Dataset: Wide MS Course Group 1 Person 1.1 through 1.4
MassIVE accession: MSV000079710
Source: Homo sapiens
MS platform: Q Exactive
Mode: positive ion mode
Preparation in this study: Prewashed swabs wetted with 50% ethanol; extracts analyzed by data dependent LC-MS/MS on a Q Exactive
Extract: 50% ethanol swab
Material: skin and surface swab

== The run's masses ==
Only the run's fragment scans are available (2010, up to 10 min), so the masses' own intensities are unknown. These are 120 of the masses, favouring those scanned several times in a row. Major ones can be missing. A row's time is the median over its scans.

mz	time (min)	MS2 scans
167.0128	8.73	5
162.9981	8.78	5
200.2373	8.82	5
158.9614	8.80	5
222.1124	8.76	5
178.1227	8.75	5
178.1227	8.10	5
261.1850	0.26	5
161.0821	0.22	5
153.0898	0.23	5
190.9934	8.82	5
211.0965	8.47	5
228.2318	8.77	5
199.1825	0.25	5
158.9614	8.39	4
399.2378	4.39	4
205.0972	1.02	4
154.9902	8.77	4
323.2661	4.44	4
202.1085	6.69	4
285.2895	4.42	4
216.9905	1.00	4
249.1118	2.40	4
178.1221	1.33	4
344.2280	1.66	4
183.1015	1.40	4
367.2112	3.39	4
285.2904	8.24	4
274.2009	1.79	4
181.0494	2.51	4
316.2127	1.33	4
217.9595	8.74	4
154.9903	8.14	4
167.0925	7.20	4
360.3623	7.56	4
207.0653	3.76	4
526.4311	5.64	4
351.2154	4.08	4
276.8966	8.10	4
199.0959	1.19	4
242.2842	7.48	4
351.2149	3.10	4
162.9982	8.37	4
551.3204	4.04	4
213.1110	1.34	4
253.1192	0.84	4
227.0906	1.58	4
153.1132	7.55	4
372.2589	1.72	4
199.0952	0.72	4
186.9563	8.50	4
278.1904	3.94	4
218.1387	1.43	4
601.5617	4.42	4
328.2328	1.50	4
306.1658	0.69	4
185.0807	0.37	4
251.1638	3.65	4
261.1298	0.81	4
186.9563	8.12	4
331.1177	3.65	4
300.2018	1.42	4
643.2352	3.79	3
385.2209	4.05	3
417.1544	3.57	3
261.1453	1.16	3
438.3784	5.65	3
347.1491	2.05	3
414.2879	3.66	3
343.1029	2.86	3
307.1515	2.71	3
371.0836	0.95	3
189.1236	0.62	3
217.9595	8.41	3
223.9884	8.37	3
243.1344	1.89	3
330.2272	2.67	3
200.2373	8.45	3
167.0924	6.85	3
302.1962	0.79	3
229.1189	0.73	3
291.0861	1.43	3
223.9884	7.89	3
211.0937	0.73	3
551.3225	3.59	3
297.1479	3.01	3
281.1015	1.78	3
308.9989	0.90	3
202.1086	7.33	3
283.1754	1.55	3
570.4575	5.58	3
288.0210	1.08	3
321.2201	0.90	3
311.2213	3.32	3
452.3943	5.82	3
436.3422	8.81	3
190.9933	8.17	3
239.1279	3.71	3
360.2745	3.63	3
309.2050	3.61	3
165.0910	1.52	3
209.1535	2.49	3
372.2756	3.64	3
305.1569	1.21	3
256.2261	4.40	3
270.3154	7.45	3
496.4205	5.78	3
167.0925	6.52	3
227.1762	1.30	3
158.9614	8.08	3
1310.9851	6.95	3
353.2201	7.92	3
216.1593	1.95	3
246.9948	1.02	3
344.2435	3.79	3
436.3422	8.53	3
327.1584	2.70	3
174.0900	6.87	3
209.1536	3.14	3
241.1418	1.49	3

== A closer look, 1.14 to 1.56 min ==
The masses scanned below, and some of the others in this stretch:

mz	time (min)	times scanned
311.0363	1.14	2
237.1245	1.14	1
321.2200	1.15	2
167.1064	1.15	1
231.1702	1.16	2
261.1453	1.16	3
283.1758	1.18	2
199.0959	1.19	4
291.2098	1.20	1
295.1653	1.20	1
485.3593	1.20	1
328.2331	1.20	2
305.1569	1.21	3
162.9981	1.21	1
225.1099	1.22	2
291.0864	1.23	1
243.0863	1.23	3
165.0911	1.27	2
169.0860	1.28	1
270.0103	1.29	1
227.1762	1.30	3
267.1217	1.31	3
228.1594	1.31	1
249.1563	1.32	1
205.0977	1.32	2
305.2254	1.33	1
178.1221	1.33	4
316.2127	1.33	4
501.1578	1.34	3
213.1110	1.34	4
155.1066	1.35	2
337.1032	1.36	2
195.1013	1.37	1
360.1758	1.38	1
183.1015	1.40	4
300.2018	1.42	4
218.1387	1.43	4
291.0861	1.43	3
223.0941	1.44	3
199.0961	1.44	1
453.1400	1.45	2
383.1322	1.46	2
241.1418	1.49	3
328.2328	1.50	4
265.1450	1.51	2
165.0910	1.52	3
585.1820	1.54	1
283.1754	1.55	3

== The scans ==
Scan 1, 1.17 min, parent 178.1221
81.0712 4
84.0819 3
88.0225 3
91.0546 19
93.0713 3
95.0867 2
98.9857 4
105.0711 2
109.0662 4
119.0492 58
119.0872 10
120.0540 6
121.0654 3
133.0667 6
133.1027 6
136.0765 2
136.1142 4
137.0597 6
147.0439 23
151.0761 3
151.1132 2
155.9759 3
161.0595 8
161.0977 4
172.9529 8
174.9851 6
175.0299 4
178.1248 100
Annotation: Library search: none. No confident formula. Neutral losses: C3H9N to 119.0492. By mass alone: 91.0546 C7H7+.

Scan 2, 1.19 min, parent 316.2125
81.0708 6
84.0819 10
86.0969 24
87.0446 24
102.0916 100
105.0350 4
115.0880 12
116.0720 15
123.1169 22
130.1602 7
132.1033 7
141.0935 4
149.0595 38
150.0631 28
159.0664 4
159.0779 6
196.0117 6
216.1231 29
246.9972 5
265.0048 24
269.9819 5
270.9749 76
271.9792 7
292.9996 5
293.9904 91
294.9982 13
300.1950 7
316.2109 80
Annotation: Tentatively COC(=O)CCC(=O)OCCN1C(C)(C)CC(O)CC1(C)C or a related isomer (C16H29NO5, [M+H]+).

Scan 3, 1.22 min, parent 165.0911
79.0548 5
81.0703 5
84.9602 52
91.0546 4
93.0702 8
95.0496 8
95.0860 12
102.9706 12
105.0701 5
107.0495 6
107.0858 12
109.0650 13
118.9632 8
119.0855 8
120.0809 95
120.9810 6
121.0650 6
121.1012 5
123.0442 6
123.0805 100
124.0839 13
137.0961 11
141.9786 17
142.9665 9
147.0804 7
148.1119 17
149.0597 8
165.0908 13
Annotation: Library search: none. No confident formula. Neutral losses: CO to 137.0961, C2H2O to 123.0805. By mass alone: 137.0961 C9H13O+, 123.0805 C8H11O+, 123.0442 C7H7O2+, 121.1012 C9H13+, 121.0650 C8H9O+, 120.0809 C8H10N+, 119.0855 C9H11+, 109.0650 C7H9O+, 107.0858 C8H11+, 107.0495 C7H7O+, 105.0701 C8H9+, 95.0860 C7H11+, 95.0496 C6H7O+, 93.0702 C7H9+, 81.0703 C6H9+.

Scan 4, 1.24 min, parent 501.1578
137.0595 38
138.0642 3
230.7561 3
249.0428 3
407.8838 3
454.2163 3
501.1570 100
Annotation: Tentatively Kelampayoside A, COc1cc(OC2OC(COC3OCC(O)(CO)C3O)C(O)C(O)C2O)cc(OC)c1OC or a related isomer (C20H30O13, [M+Na]+). A better scan would help confirm this. Confidence 0.57.
Possible structures for C20H30O13 [M+Na]+ (probability):
- Kelampayoside A, COc1cc(OC2OC(COC3OCC(O)(CO)C3O)C(O)C(O)C2O)cc(OC)c1OC, p=9%
- COc1cc(OC2OC(COC3OCC(O)C(O)C3O)C(O)C(O)C2O)cc(OC)c1OC, p=5%
- not listed, p=86%
Peaks:
- 137.0595 C8H9O2+
- 501.1570 precursor

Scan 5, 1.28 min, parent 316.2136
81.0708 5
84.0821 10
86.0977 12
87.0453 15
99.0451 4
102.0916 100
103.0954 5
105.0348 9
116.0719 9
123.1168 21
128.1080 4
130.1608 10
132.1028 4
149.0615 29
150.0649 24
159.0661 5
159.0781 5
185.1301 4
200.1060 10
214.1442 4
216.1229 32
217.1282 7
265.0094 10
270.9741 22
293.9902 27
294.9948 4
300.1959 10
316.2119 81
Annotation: Tentatively COC(=O)CCC(=O)OCCN1C(C)(C)CC(O)CC1(C)C or a related isomer (C16H29NO5, [M+H]+). Confidence 0.50.
Possible structures for C16H29NO5 [M+H]+ (probability):
- COC(=O)CCC(=O)OCCN1C(C)(C)CC(O)CC1(C)C, p=18%
- not listed, p=82%
Peaks:
- 81.0708 C6H9+
- 102.0916 C5H12NO+
- 123.1168 C9H15+
- 159.0661 C7H11O4+
- 216.1229 C10H18NO4+
- 316.2119 precursor

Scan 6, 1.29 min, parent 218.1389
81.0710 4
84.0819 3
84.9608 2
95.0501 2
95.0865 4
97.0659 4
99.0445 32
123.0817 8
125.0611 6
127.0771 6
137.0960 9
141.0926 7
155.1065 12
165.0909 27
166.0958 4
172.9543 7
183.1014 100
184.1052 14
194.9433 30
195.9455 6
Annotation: Best ion formula, uncertain: C10H20NO4+. Another ion of the same compound would help confirm this. Confidence 0.73.
Peaks:
- 95.0865 C7H11+
- 99.0445 C5H7O2+
- 137.0960 C9H13O+
- 155.1065 C9H15O2+ loss of CH5NO2
- 165.0909 C10H13O2+ loss of 2 H2O + NH3
- 183.1014 C10H15O3+ loss of H2O + NH3

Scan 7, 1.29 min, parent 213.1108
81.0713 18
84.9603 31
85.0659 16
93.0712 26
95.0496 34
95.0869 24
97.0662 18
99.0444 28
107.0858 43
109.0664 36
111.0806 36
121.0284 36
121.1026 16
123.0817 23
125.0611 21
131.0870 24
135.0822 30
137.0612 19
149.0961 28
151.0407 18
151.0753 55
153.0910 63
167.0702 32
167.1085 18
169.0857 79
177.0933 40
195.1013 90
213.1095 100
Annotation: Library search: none. No confident formula. Neutral losses: H2O to 195.1013, C2H6O to 167.0702, C2H4O2 to 153.0910, CH2O2 + H2O to 149.0961. By mass alone: 149.0961 C10H13O+, 111.0806 C7H11O+, 107.0858 C8H11+, 99.0444 C5H7O2+, 95.0496 C6H7O+.

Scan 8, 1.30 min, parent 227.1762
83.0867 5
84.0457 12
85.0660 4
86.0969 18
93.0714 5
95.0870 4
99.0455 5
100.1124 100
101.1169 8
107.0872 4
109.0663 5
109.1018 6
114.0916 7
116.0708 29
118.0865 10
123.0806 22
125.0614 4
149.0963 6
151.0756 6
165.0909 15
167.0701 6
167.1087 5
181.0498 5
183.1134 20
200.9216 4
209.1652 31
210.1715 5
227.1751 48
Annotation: Ion C12H23N2O2+, likely [M+H]+ of C12H22N2O2; structure open. Confidence 0.78.
Possible structures for C12H22N2O2 [M+H]+ (probability):
- 1,8-diazacyclotetradecane-2,7-dione, O=C1CCCCC(=O)NCCCCCCN1, p=36%
- not listed, p=64%
Peaks:
- 86.0969 C5H12N+
- 100.1124 C6H14N+
- 109.1018 C8H13+
- 114.0916 C6H12NO+
- 116.0708 C5H10NO2+
- 118.0865 C5H12NO2+
- 123.0806 C8H11O+
- 149.0963 C10H13O+
- 183.1134 C9H15N2O2+ loss of C3H8
- 209.1652 C12H21N2O+ loss of H2O
- 227.1751 precursor

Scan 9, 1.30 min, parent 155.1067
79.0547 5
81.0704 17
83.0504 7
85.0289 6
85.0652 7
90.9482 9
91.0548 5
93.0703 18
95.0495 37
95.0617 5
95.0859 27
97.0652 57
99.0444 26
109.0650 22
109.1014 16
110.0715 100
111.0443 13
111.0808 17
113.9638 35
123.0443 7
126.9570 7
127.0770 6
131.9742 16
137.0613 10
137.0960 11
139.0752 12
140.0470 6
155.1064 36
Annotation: Ion C9H15O2+, likely [M+H]+ of C9H14O2; structure open. Confidence 0.82.
Peaks:
- 79.0547 C6H7+ loss of C3H8O2
- 81.0704 C6H9+ loss of C3H6O2
- 85.0289 C4H5O2+ loss of C5H10
- 85.0652 C5H9O+ loss of C4H6O
- 91.0548 C7H7+
- 93.0703 C7H9+ loss of C2H6O2
- 95.0495 C6H7O+ loss of C3H8O
- 95.0859 C7H11+ loss of C2H4O2
- 97.0652 C6H9O+ loss of C3H6O
- 99.0444 C5H7O2+ loss of C4H8
- 109.0650 C7H9O+ loss of C2H6O
- 109.1014 C8H13+ loss of CH2O2
- 111.0443 C6H7O2+ loss of C3H8
- 111.0808 C7H11O+ loss of C2H4O
- 137.0960 C9H13O+ loss of H2O
- 139.0752 C8H11O2+ loss of CH4
- 155.1064 precursor

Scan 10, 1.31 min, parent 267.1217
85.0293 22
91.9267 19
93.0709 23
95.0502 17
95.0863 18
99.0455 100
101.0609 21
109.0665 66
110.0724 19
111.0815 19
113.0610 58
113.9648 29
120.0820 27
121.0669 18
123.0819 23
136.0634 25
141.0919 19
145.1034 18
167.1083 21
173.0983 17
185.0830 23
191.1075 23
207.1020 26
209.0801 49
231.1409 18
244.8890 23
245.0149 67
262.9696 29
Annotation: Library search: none. No confident formula. Neutral losses: C2H4O2 to 207.1020. By mass alone: 141.0919 C8H13O2+, 95.0863 C7H11+.

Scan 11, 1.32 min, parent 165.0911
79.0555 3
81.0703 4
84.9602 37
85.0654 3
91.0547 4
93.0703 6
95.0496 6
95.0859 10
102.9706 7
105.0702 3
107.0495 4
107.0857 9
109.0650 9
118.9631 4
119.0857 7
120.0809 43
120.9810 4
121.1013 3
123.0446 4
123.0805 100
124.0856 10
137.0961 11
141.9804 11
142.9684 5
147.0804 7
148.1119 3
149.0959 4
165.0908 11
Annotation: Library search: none. No confident formula. Neutral losses: CO to 137.0961, C2H2O to 123.0805. By mass alone: 137.0961 C9H13O+, 123.0805 C8H11O+, 120.0809 C8H10N+, 119.0857 C9H11+, 109.0650 C7H9O+, 107.0857 C8H11+, 95.0859 C7H11+, 95.0496 C6H7O+, 93.0703 C7H9+.

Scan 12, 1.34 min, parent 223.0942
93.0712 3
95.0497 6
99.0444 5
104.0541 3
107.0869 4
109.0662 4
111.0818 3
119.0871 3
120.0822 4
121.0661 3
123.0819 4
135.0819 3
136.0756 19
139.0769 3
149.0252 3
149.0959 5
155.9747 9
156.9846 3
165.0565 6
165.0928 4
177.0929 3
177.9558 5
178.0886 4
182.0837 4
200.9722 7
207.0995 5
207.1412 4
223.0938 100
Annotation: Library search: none. No confident formula. By mass alone: 99.0444 C5H7O2+, 95.0497 C6H7O+.

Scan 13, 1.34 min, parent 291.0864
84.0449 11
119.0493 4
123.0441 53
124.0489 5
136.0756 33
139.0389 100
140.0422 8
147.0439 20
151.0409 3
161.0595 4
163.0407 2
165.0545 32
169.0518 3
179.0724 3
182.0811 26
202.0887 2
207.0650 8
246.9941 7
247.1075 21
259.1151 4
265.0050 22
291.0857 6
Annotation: [M+H]+ of C15H14O6; best candidate, uncertain: epicatechin, Oc1cc(O)c2c(c1)OC(c1ccc(O)c(O)c1)C(O)C2. Confidence 0.61.
Possible structures for C15H14O6 [M+H]+ (probability):
- epicatechin, Oc1cc(O)c2c(c1)OC(c1ccc(O)c(O)c1)C(O)C2, p=61%
- Oc1cc(O)c(CC2OC2c2ccc(O)c(O)c2)c(O)c1, p=3%
- 2-(2,3-dihydroxyphenyl)-3,4-dihydro-2H-chromene-3,5,7-triol, Oc1cc(O)c2c(c1)OC(c1cccc(O)c1O)C(O)C2, p=3%
- not listed, p=33%
Peaks:
- 123.0441 C7H7O2+
- 139.0389 C7H7O3+
- 147.0439 C9H7O2+
- 161.0595 C10H9O2+
- 165.0545 C9H9O3+
- 207.0650 C11H11O4+ loss of C4H4O2
- 291.0857 precursor

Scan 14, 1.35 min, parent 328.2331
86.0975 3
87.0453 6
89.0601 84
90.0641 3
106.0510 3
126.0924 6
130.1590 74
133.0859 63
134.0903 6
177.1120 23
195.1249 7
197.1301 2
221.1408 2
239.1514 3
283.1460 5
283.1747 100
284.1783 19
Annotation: Best ion formula, uncertain: C14H34NO7+. A better scan would help confirm this. Confidence 0.84.
Peaks:
- 89.0601 C4H9O2+
- 133.0859 C6H13O3+
- 177.1120 C8H17O4+
- 283.1747 C12H27O7+ loss of C2H7N

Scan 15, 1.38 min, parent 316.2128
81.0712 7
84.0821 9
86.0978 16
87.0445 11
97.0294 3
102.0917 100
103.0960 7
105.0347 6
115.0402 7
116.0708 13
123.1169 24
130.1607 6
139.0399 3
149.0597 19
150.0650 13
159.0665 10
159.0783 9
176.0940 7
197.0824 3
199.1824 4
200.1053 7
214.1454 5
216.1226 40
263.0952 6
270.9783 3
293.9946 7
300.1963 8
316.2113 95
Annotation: Ion C16H30NO5+, likely [M+H]+ of C16H29NO5; structure open. A better scan would help confirm this. Confidence 0.73.
Possible structures for C16H29NO5 [M+H]+ (probability):
- COC(=O)CCC(=O)OCCN1C(C)(C)CC(O)CC1(C)C, p=28%
- C=C(CC(=O)OC)OOCCN1C(C)(C)CC(O)CC1(C)C, p=13%
- not listed, p=59%
Peaks:
- 87.0445 C4H7O2+
- 102.0917 C5H12NO+
- 116.0708 C5H10NO2+
- 123.1169 C9H15+
- 149.0597 C9H9O2+
- 216.1226 C10H18NO4+
- 316.2113 precursor

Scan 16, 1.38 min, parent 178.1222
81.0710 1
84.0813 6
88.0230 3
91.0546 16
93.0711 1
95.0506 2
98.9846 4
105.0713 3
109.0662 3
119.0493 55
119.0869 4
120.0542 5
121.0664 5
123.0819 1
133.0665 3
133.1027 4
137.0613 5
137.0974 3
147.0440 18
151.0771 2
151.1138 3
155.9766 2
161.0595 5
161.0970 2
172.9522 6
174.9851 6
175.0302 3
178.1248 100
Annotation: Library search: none. No confident formula. Neutral losses: C3H9N to 119.0493. By mass alone: 91.0546 C7H7+, 84.0813 C5H10N+.

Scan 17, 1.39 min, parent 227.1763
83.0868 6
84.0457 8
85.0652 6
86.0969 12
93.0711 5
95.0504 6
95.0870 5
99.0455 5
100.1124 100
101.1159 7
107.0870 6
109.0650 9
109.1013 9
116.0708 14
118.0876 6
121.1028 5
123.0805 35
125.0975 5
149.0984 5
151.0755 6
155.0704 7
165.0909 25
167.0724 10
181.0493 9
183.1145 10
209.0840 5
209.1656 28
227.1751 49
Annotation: Ion C12H23N2O2+, likely [M+H]+ of C12H22N2O2; structure open. Confidence 0.77.
Possible structures for C12H22N2O2 [M+H]+ (probability):
- 1,8-diazacyclotetradecane-2,7-dione, O=C1CCCCC(=O)NCCCCCCN1, p=36%
- not listed, p=64%
Peaks:
- 85.0652 C5H9O+
- 86.0969 C5H12N+
- 100.1124 C6H14N+
- 109.0650 C7H9O+
- 109.1013 C8H13+
- 116.0708 C5H10NO2+
- 123.0805 C8H11O+
- 209.1656 C12H21N2O+ loss of H2O
- 227.1751 precursor

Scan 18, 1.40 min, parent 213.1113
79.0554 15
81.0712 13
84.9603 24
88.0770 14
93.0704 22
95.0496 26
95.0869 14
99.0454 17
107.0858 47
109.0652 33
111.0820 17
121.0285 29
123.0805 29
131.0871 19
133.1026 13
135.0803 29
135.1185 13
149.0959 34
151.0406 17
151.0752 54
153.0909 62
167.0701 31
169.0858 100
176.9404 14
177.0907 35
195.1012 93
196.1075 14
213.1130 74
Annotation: Ion C11H17O4+, likely [M+H]+ of C11H16O4; structure open. A better scan would help confirm this. Confidence 0.86.
Possible structures for C11H16O4 [M+H]+ (probability):
- Piterrione D, CC(=O)CCC1=C(CC(C)O)C(=O)OC1, p=11%
- 6,7-dihydroxy-2-propyl-2,4-octadien-4-olide, CCCC1=CC(=CC(O)C(C)O)OC1=O, p=3%
- not listed, p=86%
Peaks:
- 93.0704 C7H9+
- 95.0496 C6H7O+
- 107.0858 C8H11+
- 109.0652 C7H9O+
- 123.0805 C8H11O+ loss of C3H6O3
- 135.0803 C9H11O+ loss of C2H6O3
- 149.0959 C10H13O+ loss of CH2O2 + H2O
- 151.0752 C9H11O2+ loss of C2H6O2
- 153.0909 C9H13O2+ loss of C2H4O2
- 167.0701 C9H11O3+ loss of C2H6O
- 169.0858 C9H13O3+ loss of C2H4O
- 177.0907 C11H13O2+ loss of 2 H2O
- 195.1012 C11H15O3+ loss of H2O
- 213.1130 precursor

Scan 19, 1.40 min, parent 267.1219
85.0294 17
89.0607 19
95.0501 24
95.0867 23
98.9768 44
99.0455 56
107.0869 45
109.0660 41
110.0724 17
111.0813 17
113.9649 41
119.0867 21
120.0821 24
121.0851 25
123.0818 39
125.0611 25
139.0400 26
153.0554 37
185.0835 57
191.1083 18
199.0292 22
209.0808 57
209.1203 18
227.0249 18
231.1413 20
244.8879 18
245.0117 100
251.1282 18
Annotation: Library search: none. No confident formula. By mass alone: 153.0554 C8H9O3+, 111.0813 C7H11O+.

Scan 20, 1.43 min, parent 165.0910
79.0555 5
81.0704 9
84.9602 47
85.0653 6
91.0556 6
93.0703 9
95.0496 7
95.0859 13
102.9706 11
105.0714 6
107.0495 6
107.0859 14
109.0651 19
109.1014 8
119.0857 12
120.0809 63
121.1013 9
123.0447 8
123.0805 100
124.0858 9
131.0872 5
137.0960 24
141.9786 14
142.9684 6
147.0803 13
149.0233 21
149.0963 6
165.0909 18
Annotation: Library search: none. No confident formula. Neutral losses: H2O to 147.0803, CO to 137.0960, C2H2O to 123.0805, CH2O2 to 119.0857. By mass alone: 149.0963 C10H13O+, 123.0805 C8H11O+, 123.0447 C7H7O2+, 121.1013 C9H13+, 120.0809 C8H10N+, 119.0857 C9H11+, 109.1014 C8H13+, 109.0651 C7H9O+, 107.0859 C8H11+, 107.0495 C7H7O+, 95.0859 C7H11+, 95.0496 C6H7O+, 93.0703 C7H9+, 85.0653 C5H9O+, 81.0704 C6H9+.

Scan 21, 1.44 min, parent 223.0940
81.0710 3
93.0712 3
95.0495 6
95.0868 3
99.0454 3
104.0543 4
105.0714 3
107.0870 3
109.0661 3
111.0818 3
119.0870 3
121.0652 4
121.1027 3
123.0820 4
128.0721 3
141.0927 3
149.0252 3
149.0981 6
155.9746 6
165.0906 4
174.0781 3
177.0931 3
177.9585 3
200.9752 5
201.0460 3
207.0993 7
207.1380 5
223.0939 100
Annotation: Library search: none. No confident formula. By mass alone: 95.0495 C6H7O+.

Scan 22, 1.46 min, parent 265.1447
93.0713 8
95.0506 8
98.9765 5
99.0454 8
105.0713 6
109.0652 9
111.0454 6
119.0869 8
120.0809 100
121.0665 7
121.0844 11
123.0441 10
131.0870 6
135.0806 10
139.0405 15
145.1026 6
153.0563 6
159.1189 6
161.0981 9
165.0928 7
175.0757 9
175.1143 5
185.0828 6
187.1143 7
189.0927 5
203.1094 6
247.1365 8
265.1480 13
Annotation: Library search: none. Candidate ion formulas, none certain: C16H17N4+, score 0.24. By mass alone: 135.0806 C9H11O+, 123.0441 C7H7O2+, 109.0652 C7H9O+.

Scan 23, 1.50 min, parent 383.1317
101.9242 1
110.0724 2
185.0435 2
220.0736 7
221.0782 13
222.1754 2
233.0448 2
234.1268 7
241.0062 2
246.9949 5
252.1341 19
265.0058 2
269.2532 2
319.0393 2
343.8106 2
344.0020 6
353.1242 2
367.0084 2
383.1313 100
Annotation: Composition C16H24NaO9+; not identified further. A better scan would help confirm this.

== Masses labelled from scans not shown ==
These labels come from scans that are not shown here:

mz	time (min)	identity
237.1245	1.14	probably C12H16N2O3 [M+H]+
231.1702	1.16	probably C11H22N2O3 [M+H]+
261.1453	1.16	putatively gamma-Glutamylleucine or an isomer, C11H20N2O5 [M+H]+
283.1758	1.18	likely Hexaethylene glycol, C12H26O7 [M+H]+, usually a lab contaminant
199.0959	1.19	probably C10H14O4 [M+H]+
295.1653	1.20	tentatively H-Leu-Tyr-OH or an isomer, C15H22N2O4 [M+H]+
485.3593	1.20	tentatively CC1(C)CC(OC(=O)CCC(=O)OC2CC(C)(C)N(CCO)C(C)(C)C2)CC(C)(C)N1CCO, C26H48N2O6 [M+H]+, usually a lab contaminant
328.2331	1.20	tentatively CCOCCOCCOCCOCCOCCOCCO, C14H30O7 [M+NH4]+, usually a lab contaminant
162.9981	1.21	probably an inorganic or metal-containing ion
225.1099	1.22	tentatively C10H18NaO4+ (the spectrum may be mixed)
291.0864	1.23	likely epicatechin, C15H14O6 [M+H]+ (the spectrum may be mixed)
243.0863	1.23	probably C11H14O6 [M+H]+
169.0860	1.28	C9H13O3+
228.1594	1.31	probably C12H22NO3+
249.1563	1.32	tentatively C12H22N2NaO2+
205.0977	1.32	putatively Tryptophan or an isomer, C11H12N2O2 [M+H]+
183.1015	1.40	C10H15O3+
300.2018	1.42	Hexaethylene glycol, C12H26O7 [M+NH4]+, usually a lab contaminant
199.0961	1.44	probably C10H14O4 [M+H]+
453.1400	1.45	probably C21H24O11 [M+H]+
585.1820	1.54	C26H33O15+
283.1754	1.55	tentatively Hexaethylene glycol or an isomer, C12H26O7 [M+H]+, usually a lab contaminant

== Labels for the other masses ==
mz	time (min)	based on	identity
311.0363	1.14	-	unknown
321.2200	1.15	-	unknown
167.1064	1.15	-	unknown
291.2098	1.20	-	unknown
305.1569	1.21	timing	probably [M+Na]+ of the molecule that gives 283.1758 (likely Hexaethylene glycol), usually a lab contaminant
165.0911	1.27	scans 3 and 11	unknown
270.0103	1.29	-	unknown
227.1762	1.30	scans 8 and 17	probably C12H22N2O2 [M+H]+
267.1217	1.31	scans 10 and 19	unknown
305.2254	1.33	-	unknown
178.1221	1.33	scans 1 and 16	unknown
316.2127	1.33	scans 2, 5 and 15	tentatively COC(=O)CCC(=O)OCCN1C(C)(C)CC(O)CC1(C)C or an isomer, C16H29NO5 [M+H]+, usually a lab contaminant
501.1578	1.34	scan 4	tentatively Kelampayoside A or an isomer, C20H30O13 [M+Na]+
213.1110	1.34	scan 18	probably C11H16O4 [M+H]+
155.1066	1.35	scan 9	probably C9H14O2 [M+H]+
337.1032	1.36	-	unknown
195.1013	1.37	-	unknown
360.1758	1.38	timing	probably [M+2Na-H]+ of the molecule that gives 316.2127 (tentatively COC(=O)CCC(=O)OCCN1C(C)(C)CC(O)CC1(C)C or an isomer), usually a lab contaminant
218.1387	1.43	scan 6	tentatively C10H20NO4+
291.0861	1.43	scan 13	tentatively epicatechin, C15H14O6 [M+H]+
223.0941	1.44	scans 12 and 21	unknown
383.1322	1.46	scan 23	probably C16H24NaO9+
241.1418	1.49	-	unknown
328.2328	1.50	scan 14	tentatively C14H34NO7+, in a PEG-type series, so probably a contaminant
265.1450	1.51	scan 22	unknown
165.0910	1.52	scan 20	unknown

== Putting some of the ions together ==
- At 1.18 min, 2 masses probably come from one molecule, likely Hexaethylene glycol (C12H26O7), usually a lab contaminant: 283.1758 [M+H]+ and 305.1569 [M+Na]+.
- At 1.33 min, 2 masses probably come from one molecule, tentatively COC(=O)CCC(=O)OCCN1C(C)(C)CC(O)CC1(C)C or an isomer (C16H29NO5), usually a lab contaminant: 316.2127 [M+H]+ and 360.1758 [M+2Na-H]+.